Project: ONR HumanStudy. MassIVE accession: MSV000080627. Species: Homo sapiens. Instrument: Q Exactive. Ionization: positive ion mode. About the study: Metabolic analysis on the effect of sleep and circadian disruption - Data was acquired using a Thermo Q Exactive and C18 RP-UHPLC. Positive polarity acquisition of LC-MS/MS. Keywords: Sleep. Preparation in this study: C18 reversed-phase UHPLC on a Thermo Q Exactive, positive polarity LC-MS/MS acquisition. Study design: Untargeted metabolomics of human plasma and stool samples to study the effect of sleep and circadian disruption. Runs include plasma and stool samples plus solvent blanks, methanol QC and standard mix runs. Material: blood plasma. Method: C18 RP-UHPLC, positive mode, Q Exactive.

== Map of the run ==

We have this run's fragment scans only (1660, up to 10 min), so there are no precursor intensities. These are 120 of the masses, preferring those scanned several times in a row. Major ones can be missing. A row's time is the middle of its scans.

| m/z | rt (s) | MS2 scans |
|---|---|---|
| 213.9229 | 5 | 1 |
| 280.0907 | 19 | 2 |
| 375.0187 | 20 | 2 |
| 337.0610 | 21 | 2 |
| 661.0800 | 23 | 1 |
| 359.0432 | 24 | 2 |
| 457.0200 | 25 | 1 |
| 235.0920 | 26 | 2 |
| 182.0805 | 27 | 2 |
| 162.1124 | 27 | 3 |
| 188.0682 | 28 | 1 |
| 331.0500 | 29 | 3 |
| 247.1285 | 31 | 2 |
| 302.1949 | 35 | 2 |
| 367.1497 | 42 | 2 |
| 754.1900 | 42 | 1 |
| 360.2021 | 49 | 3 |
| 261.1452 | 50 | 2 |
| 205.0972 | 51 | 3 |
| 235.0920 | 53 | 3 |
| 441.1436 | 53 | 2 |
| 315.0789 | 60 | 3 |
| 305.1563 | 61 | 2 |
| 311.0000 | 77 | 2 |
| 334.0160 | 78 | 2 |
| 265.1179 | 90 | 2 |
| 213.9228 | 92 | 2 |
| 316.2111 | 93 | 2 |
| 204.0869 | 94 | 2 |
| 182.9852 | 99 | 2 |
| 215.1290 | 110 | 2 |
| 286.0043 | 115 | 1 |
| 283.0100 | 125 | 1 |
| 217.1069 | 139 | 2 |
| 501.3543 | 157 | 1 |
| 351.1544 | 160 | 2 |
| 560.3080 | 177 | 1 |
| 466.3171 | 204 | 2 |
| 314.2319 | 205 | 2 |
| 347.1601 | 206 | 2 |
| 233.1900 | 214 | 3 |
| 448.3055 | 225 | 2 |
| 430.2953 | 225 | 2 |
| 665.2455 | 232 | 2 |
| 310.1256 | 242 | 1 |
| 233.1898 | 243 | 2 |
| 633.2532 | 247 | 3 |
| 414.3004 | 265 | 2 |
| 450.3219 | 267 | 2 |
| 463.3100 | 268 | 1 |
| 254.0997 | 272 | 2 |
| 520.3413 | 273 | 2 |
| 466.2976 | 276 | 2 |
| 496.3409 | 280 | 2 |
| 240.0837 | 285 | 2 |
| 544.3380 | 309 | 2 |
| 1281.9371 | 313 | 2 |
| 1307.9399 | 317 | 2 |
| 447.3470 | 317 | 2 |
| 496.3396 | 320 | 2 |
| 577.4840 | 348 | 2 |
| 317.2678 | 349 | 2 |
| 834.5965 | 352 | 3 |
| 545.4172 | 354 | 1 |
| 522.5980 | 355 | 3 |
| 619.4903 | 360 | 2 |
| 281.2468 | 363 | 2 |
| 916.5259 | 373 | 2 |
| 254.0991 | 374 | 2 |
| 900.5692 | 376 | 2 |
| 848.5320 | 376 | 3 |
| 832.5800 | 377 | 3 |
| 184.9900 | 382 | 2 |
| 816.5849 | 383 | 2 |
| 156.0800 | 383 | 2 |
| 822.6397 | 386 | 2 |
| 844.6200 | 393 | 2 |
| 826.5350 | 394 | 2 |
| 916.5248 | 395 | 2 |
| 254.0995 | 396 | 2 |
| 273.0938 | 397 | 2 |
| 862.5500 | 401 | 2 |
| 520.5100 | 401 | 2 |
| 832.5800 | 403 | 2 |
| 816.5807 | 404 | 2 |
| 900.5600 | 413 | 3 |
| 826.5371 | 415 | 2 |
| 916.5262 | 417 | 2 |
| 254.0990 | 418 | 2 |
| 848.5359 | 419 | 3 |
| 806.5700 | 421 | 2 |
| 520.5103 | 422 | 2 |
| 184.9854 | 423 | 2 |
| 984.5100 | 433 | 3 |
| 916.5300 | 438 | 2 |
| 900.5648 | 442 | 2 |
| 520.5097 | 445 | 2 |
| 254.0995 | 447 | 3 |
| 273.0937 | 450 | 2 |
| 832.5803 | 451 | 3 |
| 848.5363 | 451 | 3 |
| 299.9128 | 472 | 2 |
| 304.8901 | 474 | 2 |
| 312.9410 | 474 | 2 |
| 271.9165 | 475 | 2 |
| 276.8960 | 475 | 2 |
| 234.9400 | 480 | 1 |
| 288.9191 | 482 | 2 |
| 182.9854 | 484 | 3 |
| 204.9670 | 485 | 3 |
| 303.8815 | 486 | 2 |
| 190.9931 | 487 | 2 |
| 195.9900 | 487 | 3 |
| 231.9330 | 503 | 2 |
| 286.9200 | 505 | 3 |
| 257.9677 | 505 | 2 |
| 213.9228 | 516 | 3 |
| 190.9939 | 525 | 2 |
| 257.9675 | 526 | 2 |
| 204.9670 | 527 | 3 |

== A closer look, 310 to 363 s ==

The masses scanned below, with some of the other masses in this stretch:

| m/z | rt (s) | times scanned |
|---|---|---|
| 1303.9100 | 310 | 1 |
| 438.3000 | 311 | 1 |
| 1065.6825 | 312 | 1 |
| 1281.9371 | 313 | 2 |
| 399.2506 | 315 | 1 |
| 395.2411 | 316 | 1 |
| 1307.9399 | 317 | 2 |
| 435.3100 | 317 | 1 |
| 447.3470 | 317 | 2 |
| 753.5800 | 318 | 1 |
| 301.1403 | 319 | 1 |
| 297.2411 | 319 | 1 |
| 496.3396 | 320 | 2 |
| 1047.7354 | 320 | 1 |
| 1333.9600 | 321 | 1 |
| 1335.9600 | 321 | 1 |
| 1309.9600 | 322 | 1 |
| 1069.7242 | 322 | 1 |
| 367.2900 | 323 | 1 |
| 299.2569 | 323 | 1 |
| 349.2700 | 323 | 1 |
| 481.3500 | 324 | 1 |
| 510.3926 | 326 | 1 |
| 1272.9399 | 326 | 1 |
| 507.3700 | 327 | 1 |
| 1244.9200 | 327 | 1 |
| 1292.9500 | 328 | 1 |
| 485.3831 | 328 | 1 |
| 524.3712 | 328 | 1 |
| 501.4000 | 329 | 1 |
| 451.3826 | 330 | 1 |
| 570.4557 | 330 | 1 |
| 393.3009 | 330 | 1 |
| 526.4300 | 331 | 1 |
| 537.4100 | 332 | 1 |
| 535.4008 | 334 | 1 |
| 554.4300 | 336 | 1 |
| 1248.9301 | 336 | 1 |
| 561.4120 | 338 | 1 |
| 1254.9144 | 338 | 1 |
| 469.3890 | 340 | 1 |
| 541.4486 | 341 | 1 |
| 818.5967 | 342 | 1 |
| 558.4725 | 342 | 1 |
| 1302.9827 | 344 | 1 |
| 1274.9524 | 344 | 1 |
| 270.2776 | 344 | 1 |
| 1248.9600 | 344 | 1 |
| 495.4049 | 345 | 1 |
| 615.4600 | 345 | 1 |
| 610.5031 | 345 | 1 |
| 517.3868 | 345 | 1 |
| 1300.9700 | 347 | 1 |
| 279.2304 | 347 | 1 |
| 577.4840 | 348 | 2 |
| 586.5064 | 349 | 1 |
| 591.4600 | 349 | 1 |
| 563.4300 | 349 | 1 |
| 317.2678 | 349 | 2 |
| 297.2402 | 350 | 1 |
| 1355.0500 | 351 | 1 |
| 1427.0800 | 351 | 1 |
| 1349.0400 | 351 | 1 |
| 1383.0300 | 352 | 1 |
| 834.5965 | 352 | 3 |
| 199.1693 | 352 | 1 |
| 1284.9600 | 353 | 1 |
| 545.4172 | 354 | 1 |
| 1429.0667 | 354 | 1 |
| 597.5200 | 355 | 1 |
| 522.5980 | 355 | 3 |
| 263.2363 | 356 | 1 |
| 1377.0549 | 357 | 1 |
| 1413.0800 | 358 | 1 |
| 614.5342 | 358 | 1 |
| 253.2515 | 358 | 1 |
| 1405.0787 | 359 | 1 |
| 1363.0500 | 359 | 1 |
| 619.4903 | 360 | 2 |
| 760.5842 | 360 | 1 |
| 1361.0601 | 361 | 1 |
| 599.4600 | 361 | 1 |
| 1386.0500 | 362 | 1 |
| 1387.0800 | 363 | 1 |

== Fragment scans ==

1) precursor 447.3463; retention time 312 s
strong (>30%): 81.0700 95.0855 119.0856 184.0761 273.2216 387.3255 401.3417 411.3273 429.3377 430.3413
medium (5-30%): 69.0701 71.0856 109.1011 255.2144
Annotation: Losses from the precursor: H2O to 429.3377, 2 H2O to 411.3273, CH2O2 to 401.3417, C2H4O2 to 387.3255. Small ions: 119.0856 C9H11+, 109.1011 C8H13+, 95.0855 C7H11+, 81.0700 C6H9+, 71.0856 C5H11+, 69.0701 C5H9+. No confident formula. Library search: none.

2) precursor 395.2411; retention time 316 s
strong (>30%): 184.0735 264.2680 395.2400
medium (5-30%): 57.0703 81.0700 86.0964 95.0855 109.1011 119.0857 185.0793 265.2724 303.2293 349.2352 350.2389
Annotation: Losses from the precursor: CH2O2 to 349.2352. Small ions: 119.0857 C9H11+, 109.1011 C8H13+, 95.0855 C7H11+, 86.0964 C5H12N+, 81.0700 C6H9+, 57.0703 C4H9+. No confident formula. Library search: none.

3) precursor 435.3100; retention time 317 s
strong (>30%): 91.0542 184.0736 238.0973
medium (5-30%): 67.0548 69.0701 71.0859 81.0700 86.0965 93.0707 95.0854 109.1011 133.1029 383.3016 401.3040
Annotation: Small ions: 109.1011 C8H13+, 95.0854 C7H11+, 93.0707 C7H9+, 91.0542 C7H7+, 86.0965 C5H12N+, 81.0700 C6H9+, 71.0859 C5H11+, 69.0701 C5H9+, 67.0548 C5H7+. No confident formula. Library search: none.

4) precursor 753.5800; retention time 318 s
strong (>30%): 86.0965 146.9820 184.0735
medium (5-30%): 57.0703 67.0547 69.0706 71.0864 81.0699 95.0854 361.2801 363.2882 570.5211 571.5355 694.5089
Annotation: Small ions: 95.0854 C7H11+, 86.0965 C5H12N+, 81.0699 C6H9+, 71.0864 C5H11+, 69.0706 C5H9+, 67.0547 C5H7+, 57.0703 C4H9+. No confident formula. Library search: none.

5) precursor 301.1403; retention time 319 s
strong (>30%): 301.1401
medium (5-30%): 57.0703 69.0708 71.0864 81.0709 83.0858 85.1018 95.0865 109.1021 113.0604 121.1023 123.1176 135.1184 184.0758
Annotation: Ion C16H22NaO4+, likely [M+Na]+ of C16H22O4; structure open. Confidence 0.79.
Peaks:
m/z 57.0703 C4H9+
m/z 69.0708 C5H9+
m/z 71.0864 C5H11+
m/z 81.0709 C6H9+
m/z 83.0858 C6H11+
m/z 85.1018 C6H13+
m/z 95.0865 C7H11+
m/z 109.1021 C8H13+
m/z 113.0604 C6H9O2+
m/z 123.1176 C9H15+
m/z 301.1401 C16H22NaO4+ (precursor)

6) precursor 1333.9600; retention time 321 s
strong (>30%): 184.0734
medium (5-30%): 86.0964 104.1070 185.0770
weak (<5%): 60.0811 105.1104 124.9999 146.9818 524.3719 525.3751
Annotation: Small ions: 104.1070 C5H14NO+, 86.0964 C5H12N+. No confident formula. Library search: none.

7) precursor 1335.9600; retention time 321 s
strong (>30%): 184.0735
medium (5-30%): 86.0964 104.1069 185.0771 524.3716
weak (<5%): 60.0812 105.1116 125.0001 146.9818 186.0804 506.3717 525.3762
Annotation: Small ions: 104.1069 C5H14NO+, 86.0964 C5H12N+. No confident formula. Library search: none.

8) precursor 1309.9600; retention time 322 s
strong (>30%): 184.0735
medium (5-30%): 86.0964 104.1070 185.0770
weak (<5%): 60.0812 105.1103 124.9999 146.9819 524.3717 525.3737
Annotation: Small ions: 104.1070 C5H14NO+, 86.0964 C5H12N+. No confident formula. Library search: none.

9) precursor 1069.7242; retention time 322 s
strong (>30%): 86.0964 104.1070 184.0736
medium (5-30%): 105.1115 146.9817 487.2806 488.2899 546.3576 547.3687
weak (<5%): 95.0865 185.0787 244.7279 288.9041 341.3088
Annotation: Tentatively the lipid LPC 18:0 (C26H54NO7P, [2M+Na]+). Another ion of the same compound would help confirm this. Confidence 0.62.
Peaks:
m/z 86.0964 C5H12N+
m/z 104.1070 C5H14NO+
m/z 146.9817 C2H5NaO4P+

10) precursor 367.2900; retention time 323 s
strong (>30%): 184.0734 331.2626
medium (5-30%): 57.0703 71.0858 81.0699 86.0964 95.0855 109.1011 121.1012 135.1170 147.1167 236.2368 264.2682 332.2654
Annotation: Small ions: 147.1167 C11H15+, 135.1170 C10H15+, 121.1012 C9H13+, 109.1011 C8H13+, 95.0855 C7H11+, 86.0964 C5H12N+, 81.0699 C6H9+, 71.0858 C5H11+, 57.0703 C4H9+. No confident formula. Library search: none.

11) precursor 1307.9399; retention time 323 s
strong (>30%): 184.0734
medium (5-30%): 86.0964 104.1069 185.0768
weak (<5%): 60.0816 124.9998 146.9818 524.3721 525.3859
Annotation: Small ions: 104.1069 C5H14NO+, 86.0964 C5H12N+. No confident formula. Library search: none.

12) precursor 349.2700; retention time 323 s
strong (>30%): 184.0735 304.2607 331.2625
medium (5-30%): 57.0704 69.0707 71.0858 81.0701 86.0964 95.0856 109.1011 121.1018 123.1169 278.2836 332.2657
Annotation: Small ions: 123.1169 C9H15+, 121.1018 C9H13+, 109.1011 C8H13+, 95.0856 C7H11+, 86.0964 C5H12N+, 81.0701 C6H9+, 71.0858 C5H11+, 69.0707 C5H9+, 57.0704 C4H9+. No confident formula. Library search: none.

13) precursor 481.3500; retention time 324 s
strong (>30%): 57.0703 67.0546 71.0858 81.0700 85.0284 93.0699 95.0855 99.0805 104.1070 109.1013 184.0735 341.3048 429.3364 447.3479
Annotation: Small ions: 109.1013 C8H13+, 104.1070 C5H14NO+, 95.0855 C7H11+, 93.0699 C7H9+, 85.0284 C4H5O2+, 81.0700 C6H9+, 71.0858 C5H11+, 67.0546 C5H7+, 57.0703 C4H9+. No confident formula. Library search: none.

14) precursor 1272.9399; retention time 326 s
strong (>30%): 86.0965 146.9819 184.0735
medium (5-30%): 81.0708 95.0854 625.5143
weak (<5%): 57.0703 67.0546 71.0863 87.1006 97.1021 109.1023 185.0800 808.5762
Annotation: Small ions: 95.0854 C7H11+, 86.0965 C5H12N+, 81.0708 C6H9+. No confident formula. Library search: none.

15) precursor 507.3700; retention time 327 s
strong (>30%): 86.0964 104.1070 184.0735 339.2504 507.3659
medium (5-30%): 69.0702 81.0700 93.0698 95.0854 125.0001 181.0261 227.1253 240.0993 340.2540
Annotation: Small ions: 104.1070 C5H14NO+, 95.0854 C7H11+, 93.0698 C7H9+, 86.0964 C5H12N+, 81.0700 C6H9+, 69.0702 C5H9+. No confident formula. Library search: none.

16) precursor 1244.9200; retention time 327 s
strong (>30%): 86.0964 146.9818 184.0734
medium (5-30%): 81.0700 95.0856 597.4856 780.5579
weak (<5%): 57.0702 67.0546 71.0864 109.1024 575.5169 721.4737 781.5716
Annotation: Small ions: 95.0856 C7H11+, 86.0964 C5H12N+, 81.0700 C6H9+. No confident formula. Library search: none.

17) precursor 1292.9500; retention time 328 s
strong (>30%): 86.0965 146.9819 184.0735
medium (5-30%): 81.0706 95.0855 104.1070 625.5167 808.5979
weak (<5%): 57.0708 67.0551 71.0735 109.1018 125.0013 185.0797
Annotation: Small ions: 104.1070 C5H14NO+, 95.0855 C7H11+, 86.0965 C5H12N+, 81.0706 C6H9+. No confident formula. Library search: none.

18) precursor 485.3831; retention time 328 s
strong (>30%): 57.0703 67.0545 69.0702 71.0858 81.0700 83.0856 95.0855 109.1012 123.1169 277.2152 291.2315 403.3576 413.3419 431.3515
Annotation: Ion C28H53O6+, likely [M+H]+ of C28H52O6; structure open. Confidence 0.85.
Peaks:
m/z 57.0703 C4H9+
m/z 67.0545 C5H7+
m/z 69.0702 C5H9+
m/z 71.0858 C5H11+
m/z 81.0700 C6H9+
m/z 83.0856 C6H11+
m/z 95.0855 C7H11+
m/z 109.1012 C8H13+
m/z 123.1169 C9H15+
m/z 403.3576 C27H47O2+
m/z 413.3419 C28H45O2+
m/z 431.3515 C28H47O3+ (3 H2O lost)

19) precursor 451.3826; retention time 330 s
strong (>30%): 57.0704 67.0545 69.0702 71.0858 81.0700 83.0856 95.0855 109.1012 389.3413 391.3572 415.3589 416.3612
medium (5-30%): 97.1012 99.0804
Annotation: Small ions: 109.1012 C8H13+, 97.1012 C7H13+, 95.0855 C7H11+, 83.0856 C6H11+, 81.0700 C6H9+, 71.0858 C5H11+, 69.0702 C5H9+, 67.0545 C5H7+, 57.0704 C4H9+. No confident formula. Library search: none.

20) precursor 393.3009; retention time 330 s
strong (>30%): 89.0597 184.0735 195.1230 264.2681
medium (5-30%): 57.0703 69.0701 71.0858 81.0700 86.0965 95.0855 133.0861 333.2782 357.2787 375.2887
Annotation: Losses from the precursor: H2O to 375.2887, 2 H2O to 357.2787, C2H4O2 to 333.2782. Small ions: 95.0855 C7H11+, 89.0597 C4H9O2+, 86.0965 C5H12N+, 81.0700 C6H9+, 71.0858 C5H11+, 69.0701 C5H9+, 57.0703 C4H9+. No confident formula. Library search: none.

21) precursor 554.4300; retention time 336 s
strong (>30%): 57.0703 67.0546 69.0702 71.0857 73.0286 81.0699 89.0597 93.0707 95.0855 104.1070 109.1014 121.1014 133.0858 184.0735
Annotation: Small ions: 121.1014 C9H13+, 109.1014 C8H13+, 104.1070 C5H14NO+, 95.0855 C7H11+, 93.0707 C7H9+, 89.0597 C4H9O2+, 81.0699 C6H9+, 73.0286 C3H5O2+, 71.0857 C5H11+, 69.0702 C5H9+, 67.0546 C5H7+, 57.0703 C4H9+. No confident formula. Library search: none.

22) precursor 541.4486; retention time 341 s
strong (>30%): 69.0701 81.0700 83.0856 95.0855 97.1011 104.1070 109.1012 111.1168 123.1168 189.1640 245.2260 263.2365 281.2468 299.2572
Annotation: Small ions: 123.1168 C9H15+, 111.1168 C8H15+, 109.1012 C8H13+, 104.1070 C5H14NO+, 97.1011 C7H13+, 95.0855 C7H11+, 83.0856 C6H11+, 81.0700 C6H9+, 69.0701 C5H9+. No confident formula. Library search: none.

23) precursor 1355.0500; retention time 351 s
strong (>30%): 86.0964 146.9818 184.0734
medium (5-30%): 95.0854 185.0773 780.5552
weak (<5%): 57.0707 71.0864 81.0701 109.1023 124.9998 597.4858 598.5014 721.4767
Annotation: Small ions: 95.0854 C7H11+, 86.0964 C5H12N+. No confident formula. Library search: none.

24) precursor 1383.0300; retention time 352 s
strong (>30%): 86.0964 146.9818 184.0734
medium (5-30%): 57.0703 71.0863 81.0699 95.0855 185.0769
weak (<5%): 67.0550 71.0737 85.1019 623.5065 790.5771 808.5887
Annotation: Small ions: 95.0855 C7H11+, 86.0964 C5H12N+, 81.0699 C6H9+, 71.0863 C5H11+, 57.0703 C4H9+. No confident formula. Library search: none.

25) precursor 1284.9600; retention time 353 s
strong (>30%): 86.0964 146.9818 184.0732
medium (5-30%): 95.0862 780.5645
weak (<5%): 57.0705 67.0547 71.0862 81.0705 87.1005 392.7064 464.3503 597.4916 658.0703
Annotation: Small ions: 95.0862 C7H11+, 86.0964 C5H12N+. No confident formula. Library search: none.

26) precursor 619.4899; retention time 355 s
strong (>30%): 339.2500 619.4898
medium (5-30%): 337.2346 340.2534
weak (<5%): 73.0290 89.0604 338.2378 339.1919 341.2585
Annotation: Tentative composition C36H68NaO6+. Confidence 0.61.
Peaks:
m/z 337.2346 C18H34NaO4+
m/z 339.2500 C18H36NaO4+
m/z 619.4898 C36H68NaO6+ (precursor)

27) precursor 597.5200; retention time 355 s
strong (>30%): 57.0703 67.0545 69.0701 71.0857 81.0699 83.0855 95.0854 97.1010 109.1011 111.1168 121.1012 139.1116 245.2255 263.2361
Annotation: Small ions: 121.1012 C9H13+, 111.1168 C8H15+, 109.1011 C8H13+, 97.1010 C7H13+, 95.0854 C7H11+, 83.0855 C6H11+, 81.0699 C6H9+, 71.0857 C5H11+, 69.0701 C5H9+, 67.0545 C5H7+, 57.0703 C4H9+. Candidate ion formulas, none certain: C35H69N2O5+ 0.48; C40H69O3+ 0.11. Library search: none.

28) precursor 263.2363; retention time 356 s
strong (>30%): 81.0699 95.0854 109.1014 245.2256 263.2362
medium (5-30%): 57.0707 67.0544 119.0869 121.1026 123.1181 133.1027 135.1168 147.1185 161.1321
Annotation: Composition C18H31O+; not identified further. Confidence 1.00. Likely class: Fatty Acyls.
Peaks:
m/z 57.0707 C4H9+
m/z 67.0544 C5H7+
m/z 81.0699 C6H9+
m/z 95.0854 C7H11+
m/z 109.1014 C8H13+
m/z 135.1168 C10H15+
m/z 161.1321 C12H17+
m/z 245.2256 C18H29+ (H2O lost)
m/z 263.2362 C18H31O+ (precursor)

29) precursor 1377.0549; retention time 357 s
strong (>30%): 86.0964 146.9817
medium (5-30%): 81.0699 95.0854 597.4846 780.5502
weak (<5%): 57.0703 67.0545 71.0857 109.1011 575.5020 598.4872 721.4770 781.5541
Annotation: Small ions: 95.0854 C7H11+, 86.0964 C5H12N+, 81.0699 C6H9+. No confident formula. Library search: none.

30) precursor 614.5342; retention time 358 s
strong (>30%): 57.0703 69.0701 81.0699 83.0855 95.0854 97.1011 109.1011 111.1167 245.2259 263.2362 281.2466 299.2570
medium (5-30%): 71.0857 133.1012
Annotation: Tentative composition C36H72NO6+. Confidence 0.62.
Peaks:
m/z 57.0703 C4H9+
m/z 69.0701 C5H9+
m/z 71.0857 C5H11+
m/z 81.0699 C6H9+
m/z 83.0855 C6H11+
m/z 95.0854 C7H11+
m/z 97.1011 C7H13+
m/z 109.1011 C8H13+
m/z 111.1167 C8H15+
m/z 133.1012 C10H13+
m/z 245.2259 C18H29+
m/z 263.2362 C18H31O+
m/z 281.2466 C18H33O2+
m/z 299.2570 C18H35O3+

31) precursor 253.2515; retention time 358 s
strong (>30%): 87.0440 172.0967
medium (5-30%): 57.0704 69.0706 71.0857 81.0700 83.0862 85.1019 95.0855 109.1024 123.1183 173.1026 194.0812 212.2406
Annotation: Composition C17H33O+; not identified further. This scan alone may not settle the call. Much of the strong signal is not assigned to this ion.

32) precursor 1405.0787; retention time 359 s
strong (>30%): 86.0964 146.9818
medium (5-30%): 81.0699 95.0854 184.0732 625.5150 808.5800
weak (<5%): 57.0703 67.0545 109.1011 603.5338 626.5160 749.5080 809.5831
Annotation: Small ions: 95.0854 C7H11+, 86.0964 C5H12N+, 81.0699 C6H9+. No confident formula. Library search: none.

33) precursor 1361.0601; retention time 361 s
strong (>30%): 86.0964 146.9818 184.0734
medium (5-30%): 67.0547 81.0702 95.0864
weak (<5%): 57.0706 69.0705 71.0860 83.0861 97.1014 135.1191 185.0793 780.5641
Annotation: Small ions: 95.0864 C7H11+, 86.0964 C5H12N+, 81.0702 C6H9+, 67.0547 C5H7+. No confident formula. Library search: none.

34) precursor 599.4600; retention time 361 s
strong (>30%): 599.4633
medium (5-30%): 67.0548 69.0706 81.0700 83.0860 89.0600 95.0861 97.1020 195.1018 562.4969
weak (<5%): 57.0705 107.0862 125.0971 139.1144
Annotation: Small ions: 125.0971 C8H13O+, 107.0862 C8H11+, 97.1020 C7H13+, 95.0861 C7H11+, 89.0600 C4H9O2+, 83.0860 C6H11+, 81.0700 C6H9+, 69.0706 C5H9+, 67.0548 C5H7+, 57.0705 C4H9+. No confident formula. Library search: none.

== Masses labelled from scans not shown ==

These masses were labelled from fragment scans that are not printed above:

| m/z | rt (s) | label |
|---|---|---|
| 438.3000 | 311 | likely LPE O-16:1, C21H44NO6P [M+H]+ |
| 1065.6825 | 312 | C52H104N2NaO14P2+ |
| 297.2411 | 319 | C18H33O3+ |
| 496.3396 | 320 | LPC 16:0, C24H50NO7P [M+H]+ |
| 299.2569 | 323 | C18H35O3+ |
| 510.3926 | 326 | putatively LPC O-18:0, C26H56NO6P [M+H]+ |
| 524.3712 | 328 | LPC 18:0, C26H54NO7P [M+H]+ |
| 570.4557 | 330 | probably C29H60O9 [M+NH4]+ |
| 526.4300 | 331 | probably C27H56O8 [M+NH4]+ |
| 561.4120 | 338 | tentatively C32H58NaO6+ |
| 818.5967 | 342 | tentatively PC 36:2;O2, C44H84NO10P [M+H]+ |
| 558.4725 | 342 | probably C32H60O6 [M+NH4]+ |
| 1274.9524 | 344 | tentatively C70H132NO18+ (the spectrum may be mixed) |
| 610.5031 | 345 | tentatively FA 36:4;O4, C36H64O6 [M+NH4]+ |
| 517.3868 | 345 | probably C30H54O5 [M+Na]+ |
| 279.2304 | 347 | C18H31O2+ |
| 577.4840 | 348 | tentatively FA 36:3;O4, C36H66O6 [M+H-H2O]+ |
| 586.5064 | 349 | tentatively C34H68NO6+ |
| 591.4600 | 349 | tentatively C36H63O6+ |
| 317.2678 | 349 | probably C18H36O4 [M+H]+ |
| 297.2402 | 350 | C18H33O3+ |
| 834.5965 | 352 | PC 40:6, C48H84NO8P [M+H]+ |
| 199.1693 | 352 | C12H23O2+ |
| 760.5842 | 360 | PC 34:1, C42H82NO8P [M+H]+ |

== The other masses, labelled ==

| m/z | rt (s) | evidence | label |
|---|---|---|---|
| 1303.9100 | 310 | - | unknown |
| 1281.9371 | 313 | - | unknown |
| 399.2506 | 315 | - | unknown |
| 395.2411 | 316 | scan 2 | unknown |
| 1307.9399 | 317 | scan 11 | unknown |
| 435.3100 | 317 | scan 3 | unknown |
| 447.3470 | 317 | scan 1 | unknown |
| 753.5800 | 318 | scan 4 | unknown |
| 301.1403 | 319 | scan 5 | probably C16H22O4 [M+Na]+ |
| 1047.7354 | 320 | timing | probably [2M+H]+ of the molecule that gives 1069.7242 (tentatively LPC 18:0) |
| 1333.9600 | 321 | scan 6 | unknown |
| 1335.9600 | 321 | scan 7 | unknown |
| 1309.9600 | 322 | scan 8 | unknown |
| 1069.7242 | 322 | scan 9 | tentatively LPC 18:0, C26H54NO7P [2M+Na]+ |
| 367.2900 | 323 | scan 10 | unknown |
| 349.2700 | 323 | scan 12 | unknown |
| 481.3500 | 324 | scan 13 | unknown |
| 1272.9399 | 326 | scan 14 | unknown |
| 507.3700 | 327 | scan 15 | unknown |
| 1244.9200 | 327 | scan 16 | unknown |
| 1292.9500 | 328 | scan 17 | unknown |
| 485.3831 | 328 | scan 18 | probably C28H52O6 [M+H]+ |
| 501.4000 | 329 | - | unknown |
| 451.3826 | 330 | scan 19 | unknown |
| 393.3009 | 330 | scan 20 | unknown |
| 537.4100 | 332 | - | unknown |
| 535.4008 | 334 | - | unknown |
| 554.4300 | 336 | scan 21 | unknown |
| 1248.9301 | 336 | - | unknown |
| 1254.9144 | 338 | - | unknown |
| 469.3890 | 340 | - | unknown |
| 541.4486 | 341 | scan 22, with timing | probably [M+H]+ of the molecule that gives 558.4725 (C32H60O6) |
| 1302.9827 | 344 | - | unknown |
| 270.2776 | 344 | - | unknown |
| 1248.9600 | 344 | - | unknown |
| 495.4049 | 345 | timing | probably [M+H]+ of the molecule that gives 517.3868 (C30H54O5) |
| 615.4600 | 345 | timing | probably [M+Na]+ of the molecule that gives 610.5031 (tentatively FA 36:4;O4) |
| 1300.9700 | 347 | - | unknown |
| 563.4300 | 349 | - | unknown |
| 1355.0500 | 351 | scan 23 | unknown |
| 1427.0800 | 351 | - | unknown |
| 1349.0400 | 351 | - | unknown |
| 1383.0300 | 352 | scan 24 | unknown |
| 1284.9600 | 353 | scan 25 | unknown |
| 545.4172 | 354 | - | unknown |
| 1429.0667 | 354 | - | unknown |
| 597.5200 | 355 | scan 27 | unknown |
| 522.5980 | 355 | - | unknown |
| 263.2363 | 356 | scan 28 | C18H31O+ |
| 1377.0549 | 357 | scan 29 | unknown |
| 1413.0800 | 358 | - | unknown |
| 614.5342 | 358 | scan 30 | tentatively C36H72NO6+ |
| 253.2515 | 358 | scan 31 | probably C17H33O+ (the spectrum may be mixed) |
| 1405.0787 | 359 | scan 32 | unknown |
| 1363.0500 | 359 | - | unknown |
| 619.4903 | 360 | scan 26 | tentatively C36H68NaO6+ |
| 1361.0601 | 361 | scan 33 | unknown |
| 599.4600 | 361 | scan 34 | unknown |
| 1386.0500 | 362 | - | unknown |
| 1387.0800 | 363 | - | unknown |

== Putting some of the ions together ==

- At 322 s, 2 masses probably come from one molecule, tentatively LPC 18:0 (C26H54NO7P): 1069.7242 [2M+Na]+ and 1047.7354 [2M+H]+.
- At 342 s, 2 masses probably come from one molecule, C32H60O6: 558.4725 [M+NH4]+ and 541.4486 [M+H]+.
- At 345 s, 2 masses probably come from one molecule, tentatively FA 36:4;O4 (C36H64O6): 610.5031 [M+NH4]+ and 615.4600 [M+Na]+.
- At 345 s, 2 masses probably come from one molecule, C30H54O5: 517.3868 [M+Na]+ and 495.4049 [M+H]+.